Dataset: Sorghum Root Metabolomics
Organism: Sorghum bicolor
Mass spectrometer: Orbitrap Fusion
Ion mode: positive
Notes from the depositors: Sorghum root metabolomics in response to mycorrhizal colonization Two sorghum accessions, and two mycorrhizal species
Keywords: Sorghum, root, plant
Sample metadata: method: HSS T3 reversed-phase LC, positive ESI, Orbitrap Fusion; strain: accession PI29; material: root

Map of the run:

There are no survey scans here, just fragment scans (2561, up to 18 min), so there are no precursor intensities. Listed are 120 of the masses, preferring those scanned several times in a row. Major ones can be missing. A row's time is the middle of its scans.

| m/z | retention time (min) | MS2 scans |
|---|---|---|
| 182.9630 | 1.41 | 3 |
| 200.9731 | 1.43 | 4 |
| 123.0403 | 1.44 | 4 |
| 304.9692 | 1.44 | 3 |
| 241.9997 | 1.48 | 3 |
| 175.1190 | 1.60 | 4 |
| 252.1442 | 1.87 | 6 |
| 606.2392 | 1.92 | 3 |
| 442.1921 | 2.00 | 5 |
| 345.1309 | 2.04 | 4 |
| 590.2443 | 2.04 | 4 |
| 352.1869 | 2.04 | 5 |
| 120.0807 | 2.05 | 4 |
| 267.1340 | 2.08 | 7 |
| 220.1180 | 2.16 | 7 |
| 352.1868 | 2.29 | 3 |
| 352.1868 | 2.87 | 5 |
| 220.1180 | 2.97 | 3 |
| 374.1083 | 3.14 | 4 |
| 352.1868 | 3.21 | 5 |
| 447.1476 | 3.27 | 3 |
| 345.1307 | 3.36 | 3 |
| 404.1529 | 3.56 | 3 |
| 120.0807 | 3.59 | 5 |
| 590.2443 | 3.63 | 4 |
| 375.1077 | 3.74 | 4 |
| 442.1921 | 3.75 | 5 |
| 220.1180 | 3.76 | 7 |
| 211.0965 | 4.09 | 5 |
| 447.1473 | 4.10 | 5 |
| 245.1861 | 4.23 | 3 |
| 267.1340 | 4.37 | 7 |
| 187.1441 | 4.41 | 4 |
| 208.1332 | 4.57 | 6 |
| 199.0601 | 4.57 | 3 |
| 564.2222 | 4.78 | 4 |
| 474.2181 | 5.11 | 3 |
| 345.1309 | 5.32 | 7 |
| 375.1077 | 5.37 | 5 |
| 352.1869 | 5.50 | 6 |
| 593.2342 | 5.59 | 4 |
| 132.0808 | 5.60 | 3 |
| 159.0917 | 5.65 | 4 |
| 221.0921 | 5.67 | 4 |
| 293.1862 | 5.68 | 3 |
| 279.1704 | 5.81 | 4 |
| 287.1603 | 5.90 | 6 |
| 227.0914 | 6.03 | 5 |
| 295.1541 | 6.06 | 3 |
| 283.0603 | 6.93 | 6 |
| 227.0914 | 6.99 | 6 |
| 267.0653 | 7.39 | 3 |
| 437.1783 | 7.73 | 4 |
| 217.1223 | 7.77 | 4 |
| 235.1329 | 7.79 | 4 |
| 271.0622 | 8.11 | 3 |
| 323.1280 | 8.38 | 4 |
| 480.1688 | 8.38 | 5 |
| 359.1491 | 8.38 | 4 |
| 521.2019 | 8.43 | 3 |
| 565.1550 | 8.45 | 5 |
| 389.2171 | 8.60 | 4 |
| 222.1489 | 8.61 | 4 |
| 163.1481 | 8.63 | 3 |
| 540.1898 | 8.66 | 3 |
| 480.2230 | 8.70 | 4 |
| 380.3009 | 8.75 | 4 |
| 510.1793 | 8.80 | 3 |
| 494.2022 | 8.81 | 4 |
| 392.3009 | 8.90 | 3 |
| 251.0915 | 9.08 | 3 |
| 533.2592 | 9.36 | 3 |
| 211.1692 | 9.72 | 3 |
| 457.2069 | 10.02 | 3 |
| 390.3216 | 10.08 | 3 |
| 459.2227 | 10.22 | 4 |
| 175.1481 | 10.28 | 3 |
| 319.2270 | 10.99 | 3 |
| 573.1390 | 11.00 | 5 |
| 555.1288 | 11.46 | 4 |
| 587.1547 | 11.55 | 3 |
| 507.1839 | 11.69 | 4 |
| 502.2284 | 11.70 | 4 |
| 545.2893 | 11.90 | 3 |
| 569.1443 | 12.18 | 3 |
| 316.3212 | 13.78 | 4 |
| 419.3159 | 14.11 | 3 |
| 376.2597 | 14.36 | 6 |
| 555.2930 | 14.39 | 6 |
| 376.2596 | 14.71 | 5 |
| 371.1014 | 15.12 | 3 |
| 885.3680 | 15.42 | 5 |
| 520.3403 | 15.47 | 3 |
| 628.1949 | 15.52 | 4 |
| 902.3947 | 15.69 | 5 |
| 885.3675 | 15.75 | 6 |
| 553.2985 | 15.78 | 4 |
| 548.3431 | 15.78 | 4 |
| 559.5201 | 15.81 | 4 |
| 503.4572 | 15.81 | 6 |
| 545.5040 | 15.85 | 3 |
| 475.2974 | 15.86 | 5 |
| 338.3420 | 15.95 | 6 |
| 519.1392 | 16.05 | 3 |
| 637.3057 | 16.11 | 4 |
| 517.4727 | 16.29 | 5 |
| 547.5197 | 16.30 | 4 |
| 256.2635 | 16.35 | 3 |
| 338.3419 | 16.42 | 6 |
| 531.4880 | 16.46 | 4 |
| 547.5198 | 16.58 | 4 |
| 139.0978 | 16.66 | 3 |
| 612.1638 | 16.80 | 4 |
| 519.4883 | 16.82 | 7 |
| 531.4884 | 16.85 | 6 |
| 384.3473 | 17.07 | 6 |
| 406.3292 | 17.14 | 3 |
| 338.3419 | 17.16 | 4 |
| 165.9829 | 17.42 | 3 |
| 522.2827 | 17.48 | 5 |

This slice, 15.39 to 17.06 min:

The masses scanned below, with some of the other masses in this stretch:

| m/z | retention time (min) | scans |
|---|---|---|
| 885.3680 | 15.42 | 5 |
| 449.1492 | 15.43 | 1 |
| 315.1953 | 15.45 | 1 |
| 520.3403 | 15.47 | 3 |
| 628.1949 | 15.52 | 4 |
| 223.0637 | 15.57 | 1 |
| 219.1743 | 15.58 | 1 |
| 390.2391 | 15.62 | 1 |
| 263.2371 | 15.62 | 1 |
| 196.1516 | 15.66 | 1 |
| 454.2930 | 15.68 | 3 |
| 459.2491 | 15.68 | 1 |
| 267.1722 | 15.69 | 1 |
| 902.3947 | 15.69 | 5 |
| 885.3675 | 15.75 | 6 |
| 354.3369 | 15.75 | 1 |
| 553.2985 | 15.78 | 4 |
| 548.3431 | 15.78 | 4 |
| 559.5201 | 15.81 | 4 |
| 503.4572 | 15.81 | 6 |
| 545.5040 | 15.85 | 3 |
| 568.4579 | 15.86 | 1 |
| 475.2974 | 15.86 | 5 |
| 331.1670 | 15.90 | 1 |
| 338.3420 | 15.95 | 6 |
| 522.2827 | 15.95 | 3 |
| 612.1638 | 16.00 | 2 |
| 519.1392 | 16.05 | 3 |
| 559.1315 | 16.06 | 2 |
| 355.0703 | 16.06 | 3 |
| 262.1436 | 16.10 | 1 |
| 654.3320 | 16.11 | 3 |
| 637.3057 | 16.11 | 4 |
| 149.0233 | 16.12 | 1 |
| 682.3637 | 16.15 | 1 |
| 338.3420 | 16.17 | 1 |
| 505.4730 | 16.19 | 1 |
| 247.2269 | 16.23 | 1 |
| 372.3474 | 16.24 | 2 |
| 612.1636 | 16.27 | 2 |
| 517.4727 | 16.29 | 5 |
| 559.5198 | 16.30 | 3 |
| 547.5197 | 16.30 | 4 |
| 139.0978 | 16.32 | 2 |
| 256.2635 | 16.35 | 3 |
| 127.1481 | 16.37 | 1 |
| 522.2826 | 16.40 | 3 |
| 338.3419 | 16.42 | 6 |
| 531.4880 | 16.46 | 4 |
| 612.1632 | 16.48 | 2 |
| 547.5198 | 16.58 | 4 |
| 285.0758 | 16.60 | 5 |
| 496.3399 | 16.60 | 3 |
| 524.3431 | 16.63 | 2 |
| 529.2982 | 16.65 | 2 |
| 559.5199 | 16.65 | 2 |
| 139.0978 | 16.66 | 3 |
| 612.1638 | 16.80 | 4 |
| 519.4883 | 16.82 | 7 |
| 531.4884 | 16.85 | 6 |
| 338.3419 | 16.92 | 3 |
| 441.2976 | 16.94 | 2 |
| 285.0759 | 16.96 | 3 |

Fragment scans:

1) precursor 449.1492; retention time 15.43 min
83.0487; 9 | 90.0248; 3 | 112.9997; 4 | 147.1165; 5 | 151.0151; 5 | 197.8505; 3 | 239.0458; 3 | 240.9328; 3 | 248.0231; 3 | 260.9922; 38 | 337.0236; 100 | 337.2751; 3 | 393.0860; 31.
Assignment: Likely formula C19H30O8P2 ([M+H]+, ion C19H31O8P2+).

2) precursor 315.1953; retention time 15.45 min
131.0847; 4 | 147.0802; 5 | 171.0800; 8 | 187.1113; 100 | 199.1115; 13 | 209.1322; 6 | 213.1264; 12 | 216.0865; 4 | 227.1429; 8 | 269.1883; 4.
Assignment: [M+H]+, C20H26O3, CC(C)c1ccc2c(c1)C(=O)CC1C(C)(C(=O)O)CCCC21C, 1,4a-dimethyl-9-oxo-7-propan-2-yl-3,4,10,10a-tetrahydro-2H-phenanthrene-1-carboxylic acid [level 2]. Belongs to Lipids and lipid-like molecules > Prenol lipids.
Assigned peaks: m/z 269.1883 C19H25O+ loss of CH2O2 | m/z 227.1429 C16H19O+ loss of C4H8O2 | m/z 213.1264 C15H17O+ loss of C5H10O2 | m/z 209.1322 C16H17+ loss of C4H10O3 | m/z 199.1115 C14H15O+ loss of C6H12O2 | m/z 187.1113 C13H15O+ loss of C7H12O2 | m/z 171.0800 C12H11O+ loss of C8H16O2 | m/z 147.0802 C10H11O+ loss of C10H16O2 | m/z 131.0847 C10H11+ loss of C10H16O3

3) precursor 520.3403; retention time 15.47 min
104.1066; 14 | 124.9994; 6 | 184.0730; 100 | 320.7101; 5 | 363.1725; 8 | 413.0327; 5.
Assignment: Fragments are those of a lysophosphatidylcholine. Mass fits LPC 18:2, C26H50NO7P, as [M+H]+.
Assigned peaks: m/z 184.0730 C5H15NO4P+ | m/z 124.9994 C2H6O4P+ | m/z 104.1066 C5H14NO+

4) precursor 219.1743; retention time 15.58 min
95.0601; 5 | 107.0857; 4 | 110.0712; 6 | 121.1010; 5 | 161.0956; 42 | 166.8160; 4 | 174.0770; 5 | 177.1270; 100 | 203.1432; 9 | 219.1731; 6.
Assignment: Likely formula C15H22O ([M+H]+, ion C15H23O+). (p = 0.96).
Assigned peaks: m/z 219.1731 C15H23O+ (precursor) | m/z 203.1432 C14H19O+ loss of CH4 | m/z 177.1270 C12H17O+ loss of C3H6 | m/z 161.0956 C11H13O+ loss of C4H10 | m/z 121.1010 C9H13+ loss of C6H10O | m/z 107.0857 C8H11+ loss of C7H12O

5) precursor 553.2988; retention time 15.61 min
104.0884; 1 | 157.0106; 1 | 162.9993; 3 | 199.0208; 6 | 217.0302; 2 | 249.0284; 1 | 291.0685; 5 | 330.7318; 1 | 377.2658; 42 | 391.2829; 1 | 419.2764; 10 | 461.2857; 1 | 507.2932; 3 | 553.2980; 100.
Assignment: Likely formula C27H46O10 ([M+Na]+, ion C27H46NaO10+). (p = 0.97).
Assigned peaks: m/z 553.2980 C27H46NaO10+ (precursor) | m/z 419.2764 C23H40NaO5+ loss of C4H6O5 | m/z 377.2658 C21H38NaO4+ loss of C6H8O6 | m/z 291.0685 C9H16NaO9+ | m/z 217.0302 C6H10NaO7+ | m/z 199.0208 C6H8NaO6+ | m/z 162.9993 C6H4NaO4+
Structure candidates for C27H46O10 [M+Na]+, most likely first: CCCCCC=CCC=CCCCCCCCC(=O)OCC(O)COC1OC(C(=O)O)C(O)C(O)C1O, p=0.20 | not listed, p=0.80

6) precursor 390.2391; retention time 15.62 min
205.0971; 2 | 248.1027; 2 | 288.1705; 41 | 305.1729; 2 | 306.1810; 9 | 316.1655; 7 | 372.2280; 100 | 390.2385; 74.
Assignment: Likely formula C21H31N3O4 ([M+H]+, ion C21H32N3O4+). (p = 0.95).
Assigned peaks: m/z 390.2385 C21H32N3O4+ (precursor) | m/z 372.2280 C21H30N3O3+ loss of H2O | m/z 306.1810 C16H24N3O3+ loss of C5H8O | m/z 288.1705 C16H22N3O2+ loss of C5H10O2
Structure candidates for C21H31N3O4 [M+H]+, most likely first: CC(C)(C)C(=O)Nc1cc(NC(=O)C(C)(C)C)c2c(c1O)C(C)(C)CC(=O)N2 (in silico), p=0.10 | not listed, p=0.90

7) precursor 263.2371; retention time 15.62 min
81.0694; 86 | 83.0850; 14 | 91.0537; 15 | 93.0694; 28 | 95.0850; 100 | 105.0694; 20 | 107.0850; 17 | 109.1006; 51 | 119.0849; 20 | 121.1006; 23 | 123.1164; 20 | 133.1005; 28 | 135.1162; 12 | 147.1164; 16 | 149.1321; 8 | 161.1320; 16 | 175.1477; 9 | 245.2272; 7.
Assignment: Ion formula C18H31O+; adduct and structure open. (p = 1.00). Class: Fatty Acyls.
Assigned peaks: m/z 175.1477 C13H19+ loss of C5H12O | m/z 161.1320 C12H17+ loss of C6H14O | m/z 149.1321 C11H17+ loss of C7H14O | m/z 147.1164 C11H15+ loss of C7H16O | m/z 135.1162 C10H15+ loss of C8H16O | m/z 133.1005 C10H13+ loss of C8H18O | m/z 123.1164 C9H15+ loss of C9H16O | m/z 121.1006 C9H13+ loss of C9H18O | m/z 119.0849 C9H11+ loss of C9H20O | m/z 109.1006 C8H13+ loss of C10H18O | m/z 107.0850 C8H11+ loss of C10H20O | m/z 105.0694 C8H9+ loss of C10H22O | m/z 95.0850 C7H11+ loss of C11H20O | m/z 93.0694 C7H9+ loss of C11H22O | m/z 91.0537 C7H7+ loss of C11H24O | m/z 83.0850 C6H11+ loss of C12H20O | m/z 81.0694 C6H9+ loss of C12H22O

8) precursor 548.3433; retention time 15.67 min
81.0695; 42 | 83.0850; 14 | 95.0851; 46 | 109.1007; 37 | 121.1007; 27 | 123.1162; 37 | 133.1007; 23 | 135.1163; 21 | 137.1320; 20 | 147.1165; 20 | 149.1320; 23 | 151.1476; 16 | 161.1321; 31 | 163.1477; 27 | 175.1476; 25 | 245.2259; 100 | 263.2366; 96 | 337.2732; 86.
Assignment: Elutes with scan 5, and together they fit one molecule, C27H46O10, as [M+Na]+ there and [M+NH4]+ here. That would make the ion C27H50NO10+.
Assigned peaks: m/z 337.2732 C21H37O3+ | m/z 263.2366 C18H31O+ | m/z 245.2259 C18H29+ | m/z 175.1476 C13H19+ | m/z 163.1477 C12H19+ | m/z 161.1321 C12H17+ | m/z 151.1476 C11H19+ | m/z 149.1320 C11H17+ | m/z 147.1165 C11H15+ | m/z 137.1320 C10H17+ | m/z 135.1163 C10H15+ | m/z 133.1007 C10H13+ | m/z 123.1162 C9H15+ | m/z 121.1007 C9H13+ | m/z 109.1007 C8H13+ | m/z 95.0851 C7H11+ | m/z 83.0850 C6H11+ | m/z 81.0695 C6H9+

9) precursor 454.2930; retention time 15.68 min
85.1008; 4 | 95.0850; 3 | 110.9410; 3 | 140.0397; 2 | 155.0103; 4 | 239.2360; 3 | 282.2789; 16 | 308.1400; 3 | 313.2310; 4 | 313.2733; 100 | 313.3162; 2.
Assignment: Fragments are those of a lysophosphatidylethanolamine. Mass fits LPE 16:0, C21H44NO7P, as [M+H]+. The spectrum gives chain length, not branching or attachment site.
Assigned peaks: m/z 313.2733 C19H37O3+ loss of C2H8NO4P | m/z 282.2789 C18H36NO+ loss of C3H9O6P

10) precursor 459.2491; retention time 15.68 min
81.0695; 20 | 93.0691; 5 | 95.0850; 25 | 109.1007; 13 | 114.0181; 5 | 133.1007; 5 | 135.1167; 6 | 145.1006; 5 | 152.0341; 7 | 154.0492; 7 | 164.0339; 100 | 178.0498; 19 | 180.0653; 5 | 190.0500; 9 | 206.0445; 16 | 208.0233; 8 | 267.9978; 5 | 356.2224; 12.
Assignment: Likely formula C25H34N2O6 ([M+H]+, ion C25H35N2O6+). (p = 0.96).
Assigned peaks: m/z 208.0233 C9H6NO5+ | m/z 206.0445 C10H8NO4+ | m/z 190.0500 C10H8NO3+ | m/z 180.0653 C9H10NO3+ | m/z 178.0498 C9H8NO3+ | m/z 164.0339 C8H6NO3+ | m/z 154.0492 C7H8NO3+ | m/z 152.0341 C7H6NO3+ | m/z 145.1006 C11H13+ | m/z 135.1167 C10H15+ | m/z 133.1007 C10H13+ | m/z 114.0181 C4H4NO3+ | m/z 109.1007 C8H13+ | m/z 95.0850 C7H11+ | m/z 93.0691 C7H9+ | m/z 81.0695 C6H9+

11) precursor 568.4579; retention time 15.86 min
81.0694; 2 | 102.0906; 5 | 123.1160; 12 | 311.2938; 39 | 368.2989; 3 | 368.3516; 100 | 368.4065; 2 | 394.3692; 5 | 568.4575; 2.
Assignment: Likely formula C33H61NO6 ([M+H]+, ion C33H62NO6+). (p = 0.96).
Assigned peaks: m/z 568.4575 C33H62NO6+ (precursor) | m/z 368.3516 C23H46NO2+ | m/z 311.2938 C20H39O2+ | m/z 123.1160 C9H15+ | m/z 102.0906 C5H12NO+
Structure candidates for C33H61NO6 [M+H]+, most likely first: CCCCCCCCCCCCCCCCCC(=O)OCCN1C(C)(C)CC(OC(=O)CCC(=O)O)CC1(C)C (in silico), p=0.22 | not listed, p=0.78

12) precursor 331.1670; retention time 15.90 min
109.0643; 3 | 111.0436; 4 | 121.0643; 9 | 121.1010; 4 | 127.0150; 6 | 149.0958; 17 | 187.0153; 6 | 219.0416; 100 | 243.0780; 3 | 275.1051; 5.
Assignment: Likely formula C16H27O5P ([M+H]+, ion C16H28O5P+). (p = 0.99). Class: Organic phosphoric acids and derivatives.
Assigned peaks: m/z 219.0416 C8H12O5P+ loss of C8H16 | m/z 187.0153 C7H8O4P+ loss of C9H20O | m/z 149.0958 C10H13O+ loss of C6H15O4P | m/z 127.0150 C2H8O4P+ | m/z 121.1010 C9H13+ | m/z 121.0643 C8H9O+ | m/z 111.0436 C6H7O2+
Structure candidates for C16H27O5P [M+H]+, most likely first: (3,5-ditert-butyl-4-hydroxyphenyl) dimethyl phosphate, COP(=O)(OC)Oc1cc(C(C)(C)C)c(O)c(C(C)(C)C)c1, p=0.50 | not listed, p=0.50

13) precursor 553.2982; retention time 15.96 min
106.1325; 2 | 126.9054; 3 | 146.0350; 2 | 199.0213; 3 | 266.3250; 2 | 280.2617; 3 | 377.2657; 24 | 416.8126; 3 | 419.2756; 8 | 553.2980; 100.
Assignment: Likely formula C27H46O10 ([M+Na]+, ion C27H46NaO10+). (p = 0.93).
Assigned peaks: m/z 553.2980 C27H46NaO10+ (precursor) | m/z 419.2756 C23H40NaO5+ loss of C4H6O5 | m/z 377.2657 C21H38NaO4+ loss of C6H8O6 | m/z 199.0213 C6H8NaO6+
Structure candidates for C27H46O10 [M+Na]+, most likely first: CCCCCC=CCC=CCCCCCCCC(=O)OCC(O)COC1OC(C(=O)O)C(O)C(O)C1O, p=0.19 | not listed, p=0.81

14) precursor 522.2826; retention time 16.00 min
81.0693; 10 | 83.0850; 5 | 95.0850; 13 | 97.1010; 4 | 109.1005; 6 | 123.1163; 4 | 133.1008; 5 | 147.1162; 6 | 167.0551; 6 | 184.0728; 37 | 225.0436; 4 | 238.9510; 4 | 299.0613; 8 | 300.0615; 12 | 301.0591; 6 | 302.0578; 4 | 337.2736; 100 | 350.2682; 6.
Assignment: Likely formula C24H44NO9P ([M+H]+, ion C24H45NO9P+). (p = 0.91). Class: Glycerophospholipids.
Assigned peaks: m/z 350.2682 C21H36NO3+ loss of C3H9O6P | m/z 184.0728 C5H15NO4P+ | m/z 167.0551 C5H11O6+ | m/z 147.1162 C11H15+ | m/z 133.1008 C10H13+ | m/z 123.1163 C9H15+ | m/z 109.1005 C8H13+ | m/z 97.1010 C7H13+ | m/z 95.0850 C7H11+ | m/z 83.0850 C6H11+ | m/z 81.0693 C6H9+

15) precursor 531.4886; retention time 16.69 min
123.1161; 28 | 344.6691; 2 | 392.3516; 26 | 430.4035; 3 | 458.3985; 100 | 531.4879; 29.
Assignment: Ranked ion formulas (unconfirmed): C34H63N2O2+ 0.87. The first would be C34H62N2O2 as [M+H]+. Assuming C34H63N2O2+: assigned product ions: 458.3985 C30H52NO2+, 392.3516 C25H46NO2+, 123.1161 C9H15+. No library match.

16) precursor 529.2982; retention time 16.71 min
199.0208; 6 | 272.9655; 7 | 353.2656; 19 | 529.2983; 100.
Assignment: Tentative composition C25H46NaO10+. (p = 0.89). Class: Organooxygen compounds.
Assigned peaks: m/z 529.2983 C25H46NaO10+ (precursor) | m/z 353.2656 C19H38NaO4+ loss of C6H8O6 | m/z 199.0208 C6H8NaO6+
Structure candidates for C25H46O10 [M+Na]+, most likely first: CC(C)CCCC(C)CCCC1(C)OC(C(C)O)C(C(C)OC2OC(C(=O)O)C(O)C(O)C2O)O1 (in silico), p=0.10 | not listed, p=0.90

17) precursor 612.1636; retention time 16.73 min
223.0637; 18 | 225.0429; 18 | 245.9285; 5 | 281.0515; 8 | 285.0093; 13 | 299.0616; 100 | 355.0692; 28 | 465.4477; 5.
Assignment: Likely siloxane background ion. (p = 0.95)

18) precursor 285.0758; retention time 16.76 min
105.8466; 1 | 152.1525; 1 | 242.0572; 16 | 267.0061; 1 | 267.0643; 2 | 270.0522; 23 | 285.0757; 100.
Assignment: Tentatively Acacetin, COc1ccc(-c2cc(=O)c3c(O)cc(O)cc3o2)cc1 or a related isomer (C16H12O5, [M+H]+). (p = 0.53).
Assigned peaks: m/z 285.0757 C16H13O5+ (precursor) | m/z 270.0522 C15H10O5+• | m/z 267.0643 C16H11O4+ loss of H2O | m/z 242.0572 C14H10O4+•
Structure candidates for C16H12O5 [M+H]+, most likely first: Acacetin, COc1ccc(-c2cc(=O)c3c(O)cc(O)cc3o2)cc1, p=0.21 | Genkwanin, COc1cc(O)c2c(=O)cc(-c3ccc(O)cc3)oc2c1, p=0.08 | not listed, p=0.71

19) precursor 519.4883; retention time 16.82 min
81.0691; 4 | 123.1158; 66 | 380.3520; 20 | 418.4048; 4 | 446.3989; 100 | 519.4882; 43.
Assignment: Likely formula C33H62N2O2 ([M+H]+, ion C33H63N2O2+). (p = 0.78).
Assigned peaks: m/z 519.4882 C33H63N2O2+ (precursor) | m/z 446.3989 C29H52NO2+ loss of C4H11N | m/z 380.3520 C24H46NO2+ loss of C9H17N | m/z 123.1158 C9H15+ | m/z 81.0691 C6H9+
Structure candidates for C33H62N2O2 [M+H]+, most likely first: CCCCCCCCCCCCCCCCCCCCC1CC(=O)N(C2CC(C)(C)NC(C)(C)C2)C1=O (in silico), p=0.19 | not listed, p=0.81

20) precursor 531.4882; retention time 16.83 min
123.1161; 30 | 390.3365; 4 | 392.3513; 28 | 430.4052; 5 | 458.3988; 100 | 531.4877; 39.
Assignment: Ranked ion formulas (unconfirmed): C34H63N2O2+ 0.81. The first would be C34H62N2O2 as [M+H]+. Assuming C34H63N2O2+: assigned product ions: 458.3988 C30H52NO2+, 392.3513 C25H46NO2+, 123.1161 C9H15+. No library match.

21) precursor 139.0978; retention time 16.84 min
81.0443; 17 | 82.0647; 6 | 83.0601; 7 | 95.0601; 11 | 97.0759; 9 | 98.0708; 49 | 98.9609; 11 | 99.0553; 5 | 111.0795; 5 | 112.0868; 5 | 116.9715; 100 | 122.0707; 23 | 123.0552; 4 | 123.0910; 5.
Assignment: Ion formula C6H11N4+; adduct and structure open. Some main peaks are unassigned, so the spectrum may be mixed.

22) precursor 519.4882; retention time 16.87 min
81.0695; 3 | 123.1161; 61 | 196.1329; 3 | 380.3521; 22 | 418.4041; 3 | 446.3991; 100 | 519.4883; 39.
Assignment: Likely formula C33H62N2O2 ([M+H]+, ion C33H63N2O2+).

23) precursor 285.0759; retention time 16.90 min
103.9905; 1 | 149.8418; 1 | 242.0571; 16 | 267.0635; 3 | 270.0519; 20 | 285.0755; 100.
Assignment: Tentatively Acacetin, COc1ccc(-c2cc(=O)c3c(O)cc(O)cc3o2)cc1 or a related isomer (C16H12O5, [M+H]+). (p = 0.54).
Assigned peaks: m/z 285.0755 C16H13O5+ (precursor) | m/z 270.0519 C15H10O5+• | m/z 267.0635 C16H11O4+ loss of H2O | m/z 242.0571 C14H10O4+•
Structure candidates for C16H12O5 [M+H]+, most likely first: Acacetin, COc1ccc(-c2cc(=O)c3c(O)cc(O)cc3o2)cc1, p=0.21 | Genkwanin, COc1cc(O)c2c(=O)cc(-c3ccc(O)cc3)oc2c1, p=0.08 | not listed, p=0.71

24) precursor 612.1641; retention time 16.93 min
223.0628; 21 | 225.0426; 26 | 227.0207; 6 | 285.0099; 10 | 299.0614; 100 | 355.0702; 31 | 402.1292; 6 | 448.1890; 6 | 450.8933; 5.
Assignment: Likely siloxane background ion. (p = 0.95)

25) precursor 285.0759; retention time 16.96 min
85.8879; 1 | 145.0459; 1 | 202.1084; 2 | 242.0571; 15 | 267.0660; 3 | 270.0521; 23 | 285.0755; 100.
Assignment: Tentatively Acacetin, COc1ccc(-c2cc(=O)c3c(O)cc(O)cc3o2)cc1 or a related isomer (C16H12O5, [M+H]+). (p = 0.53).
Assigned peaks: m/z 285.0755 C16H13O5+ (precursor) | m/z 270.0521 C15H10O5+• | m/z 242.0571 C14H10O4+•
Structure candidates for C16H12O5 [M+H]+, most likely first: Acacetin, COc1ccc(-c2cc(=O)c3c(O)cc(O)cc3o2)cc1, p=0.21 | Genkwanin, COc1cc(O)c2c(=O)cc(-c3ccc(O)cc3)oc2c1, p=0.08 | not listed, p=0.71

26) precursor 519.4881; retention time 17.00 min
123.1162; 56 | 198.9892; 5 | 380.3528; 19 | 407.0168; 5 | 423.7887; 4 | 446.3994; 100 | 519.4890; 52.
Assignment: Likely formula C33H62N2O2 ([M+H]+, ion C33H63N2O2+).

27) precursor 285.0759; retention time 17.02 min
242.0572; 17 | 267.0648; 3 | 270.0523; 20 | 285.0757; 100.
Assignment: Tentatively Acacetin, COc1ccc(-c2cc(=O)c3c(O)cc(O)cc3o2)cc1 or a related isomer (C16H12O5, [M+H]+). (p = 0.54).
Assigned peaks: m/z 285.0757 C16H13O5+ (precursor) | m/z 270.0523 C15H10O5+• | m/z 267.0648 C16H11O4+ loss of H2O | m/z 242.0572 C14H10O4+•
Structure candidates for C16H12O5 [M+H]+, most likely first: Acacetin, COc1ccc(-c2cc(=O)c3c(O)cc(O)cc3o2)cc1, p=0.21 | Genkwanin, COc1cc(O)c2c(=O)cc(-c3ccc(O)cc3)oc2c1, p=0.08 | not listed, p=0.71

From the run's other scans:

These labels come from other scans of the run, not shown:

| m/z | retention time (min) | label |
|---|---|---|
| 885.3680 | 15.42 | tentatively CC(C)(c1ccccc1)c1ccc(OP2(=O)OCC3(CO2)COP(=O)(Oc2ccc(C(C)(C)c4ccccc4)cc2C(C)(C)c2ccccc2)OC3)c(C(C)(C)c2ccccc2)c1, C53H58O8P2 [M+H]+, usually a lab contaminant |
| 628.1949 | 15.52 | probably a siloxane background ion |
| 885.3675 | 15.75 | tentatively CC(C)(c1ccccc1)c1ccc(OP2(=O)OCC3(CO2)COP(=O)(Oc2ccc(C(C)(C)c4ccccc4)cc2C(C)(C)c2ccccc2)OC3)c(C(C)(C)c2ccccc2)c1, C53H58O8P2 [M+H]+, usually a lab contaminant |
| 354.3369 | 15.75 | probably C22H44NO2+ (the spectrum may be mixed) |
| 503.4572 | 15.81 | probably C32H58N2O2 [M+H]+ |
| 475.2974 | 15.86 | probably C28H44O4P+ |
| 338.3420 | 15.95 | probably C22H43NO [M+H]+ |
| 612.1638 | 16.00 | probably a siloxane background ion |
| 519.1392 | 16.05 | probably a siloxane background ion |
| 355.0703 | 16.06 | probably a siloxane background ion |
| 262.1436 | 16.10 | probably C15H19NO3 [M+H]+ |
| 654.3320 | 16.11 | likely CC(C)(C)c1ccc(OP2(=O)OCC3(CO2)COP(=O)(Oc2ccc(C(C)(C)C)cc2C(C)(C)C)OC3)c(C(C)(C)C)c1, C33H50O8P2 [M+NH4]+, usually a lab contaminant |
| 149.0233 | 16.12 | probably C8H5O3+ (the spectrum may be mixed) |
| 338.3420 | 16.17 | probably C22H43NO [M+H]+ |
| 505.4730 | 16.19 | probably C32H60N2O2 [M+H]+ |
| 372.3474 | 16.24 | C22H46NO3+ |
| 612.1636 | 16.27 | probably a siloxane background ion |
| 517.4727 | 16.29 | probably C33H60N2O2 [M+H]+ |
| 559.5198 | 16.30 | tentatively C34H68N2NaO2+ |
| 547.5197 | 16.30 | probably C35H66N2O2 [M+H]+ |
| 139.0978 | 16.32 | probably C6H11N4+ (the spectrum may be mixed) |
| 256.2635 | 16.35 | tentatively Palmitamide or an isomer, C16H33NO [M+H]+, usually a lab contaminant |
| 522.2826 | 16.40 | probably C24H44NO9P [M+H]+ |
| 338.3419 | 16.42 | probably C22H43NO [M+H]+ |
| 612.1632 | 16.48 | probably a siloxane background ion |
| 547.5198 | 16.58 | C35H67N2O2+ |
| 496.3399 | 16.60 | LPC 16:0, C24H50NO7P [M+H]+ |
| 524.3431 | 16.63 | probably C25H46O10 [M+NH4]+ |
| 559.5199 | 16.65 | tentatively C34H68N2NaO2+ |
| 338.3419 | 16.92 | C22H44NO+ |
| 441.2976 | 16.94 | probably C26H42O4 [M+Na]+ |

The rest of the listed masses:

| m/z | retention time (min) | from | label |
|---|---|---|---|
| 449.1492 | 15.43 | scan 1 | probably C19H30O8P2 [M+H]+ |
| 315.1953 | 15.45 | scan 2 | putatively 1,4a-dimethyl-9-oxo-7-propan-2-yl-3,4,10,10a-tetrahydro-2H-phenanthrene-1-carboxylic acid, C20H26O3 [M+H]+ |
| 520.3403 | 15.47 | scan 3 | LPC 18:2, C26H50NO7P [M+H]+ |
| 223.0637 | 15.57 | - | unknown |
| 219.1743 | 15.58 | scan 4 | probably C15H22O [M+H]+ |
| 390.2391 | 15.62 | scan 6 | probably C21H31N3O4 [M+H]+ |
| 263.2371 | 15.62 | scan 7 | C18H31O+ |
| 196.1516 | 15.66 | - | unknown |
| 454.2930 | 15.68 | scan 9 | LPE 16:0, C21H44NO7P [M+H]+ |
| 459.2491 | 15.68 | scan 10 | probably C25H34N2O6 [M+H]+ |
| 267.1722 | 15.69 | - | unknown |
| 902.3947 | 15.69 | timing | probably [M+NH4]+ of the molecule that gives 885.3675 (C53H58O8P2), usually a lab contaminant |
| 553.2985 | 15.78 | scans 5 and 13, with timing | probably [M+Na]+ of the molecule that gives 548.3431 (C27H46O10) |
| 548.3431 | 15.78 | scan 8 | probably C27H46O10 [M+NH4]+ |
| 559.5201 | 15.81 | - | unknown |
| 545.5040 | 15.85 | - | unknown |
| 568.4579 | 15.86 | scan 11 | probably C33H61NO6 [M+H]+ |
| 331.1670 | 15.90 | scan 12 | probably C16H27O5P [M+H]+ |
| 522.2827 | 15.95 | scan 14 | probably C24H44NO9P [M+H]+ |
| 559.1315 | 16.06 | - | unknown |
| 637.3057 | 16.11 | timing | probably [M+H]+ of the molecule that gives 654.3320 (C33H50O8P2), usually a lab contaminant |
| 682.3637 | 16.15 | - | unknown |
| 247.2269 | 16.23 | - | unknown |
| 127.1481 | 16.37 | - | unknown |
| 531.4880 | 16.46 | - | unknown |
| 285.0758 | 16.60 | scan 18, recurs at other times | tentatively Acacetin or an isomer, C16H12O5 [M+H]+ (perhaps background, or a peak's tail) |
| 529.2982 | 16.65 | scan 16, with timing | probably [M+Na]+ of the molecule that gives 524.3431 (C25H46O10) |
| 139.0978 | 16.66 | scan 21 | probably C6H11N4+ (the spectrum may be mixed) |
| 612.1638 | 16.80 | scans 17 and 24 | probably a siloxane background ion |
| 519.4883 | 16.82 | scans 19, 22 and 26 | probably C33H62N2O2 [M+H]+ |
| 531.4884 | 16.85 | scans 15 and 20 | unknown |
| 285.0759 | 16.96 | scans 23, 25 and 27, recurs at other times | tentatively Acacetin or an isomer, C16H12O5 [M+H]+ (perhaps background, or a peak's tail) |

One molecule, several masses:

- At 15.75 min, 2 masses probably come from one molecule, tentatively CC(C)(c1ccccc1)c1ccc(OP2(=O)OCC3(CO2)COP(=O)(Oc2ccc(C(C)(C)c4ccccc4)cc2C(C)(C)c2ccccc2)OC3)c(C(C)(C)c2ccccc2)c1 (C53H58O8P2), usually a lab contaminant: 885.3675 [M+H]+ and 902.3947 [M+NH4]+.
- At 15.78 min, 2 masses probably come from one molecule, C27H46O10: 548.3431 [M+NH4]+ and 553.2985 [M+Na]+.
- At 16.11 min, 2 masses probably come from one molecule, likely CC(C)(C)c1ccc(OP2(=O)OCC3(CO2)COP(=O)(Oc2ccc(C(C)(C)C)cc2C(C)(C)C)OC3)c(C(C)(C)C)c1 (C33H50O8P2), usually a lab contaminant: 654.3320 [M+NH4]+ and 637.3057 [M+H]+.
- At 16.63 min, 2 masses probably come from one molecule, C25H46O10: 524.3431 [M+NH4]+ and 529.2982 [M+Na]+.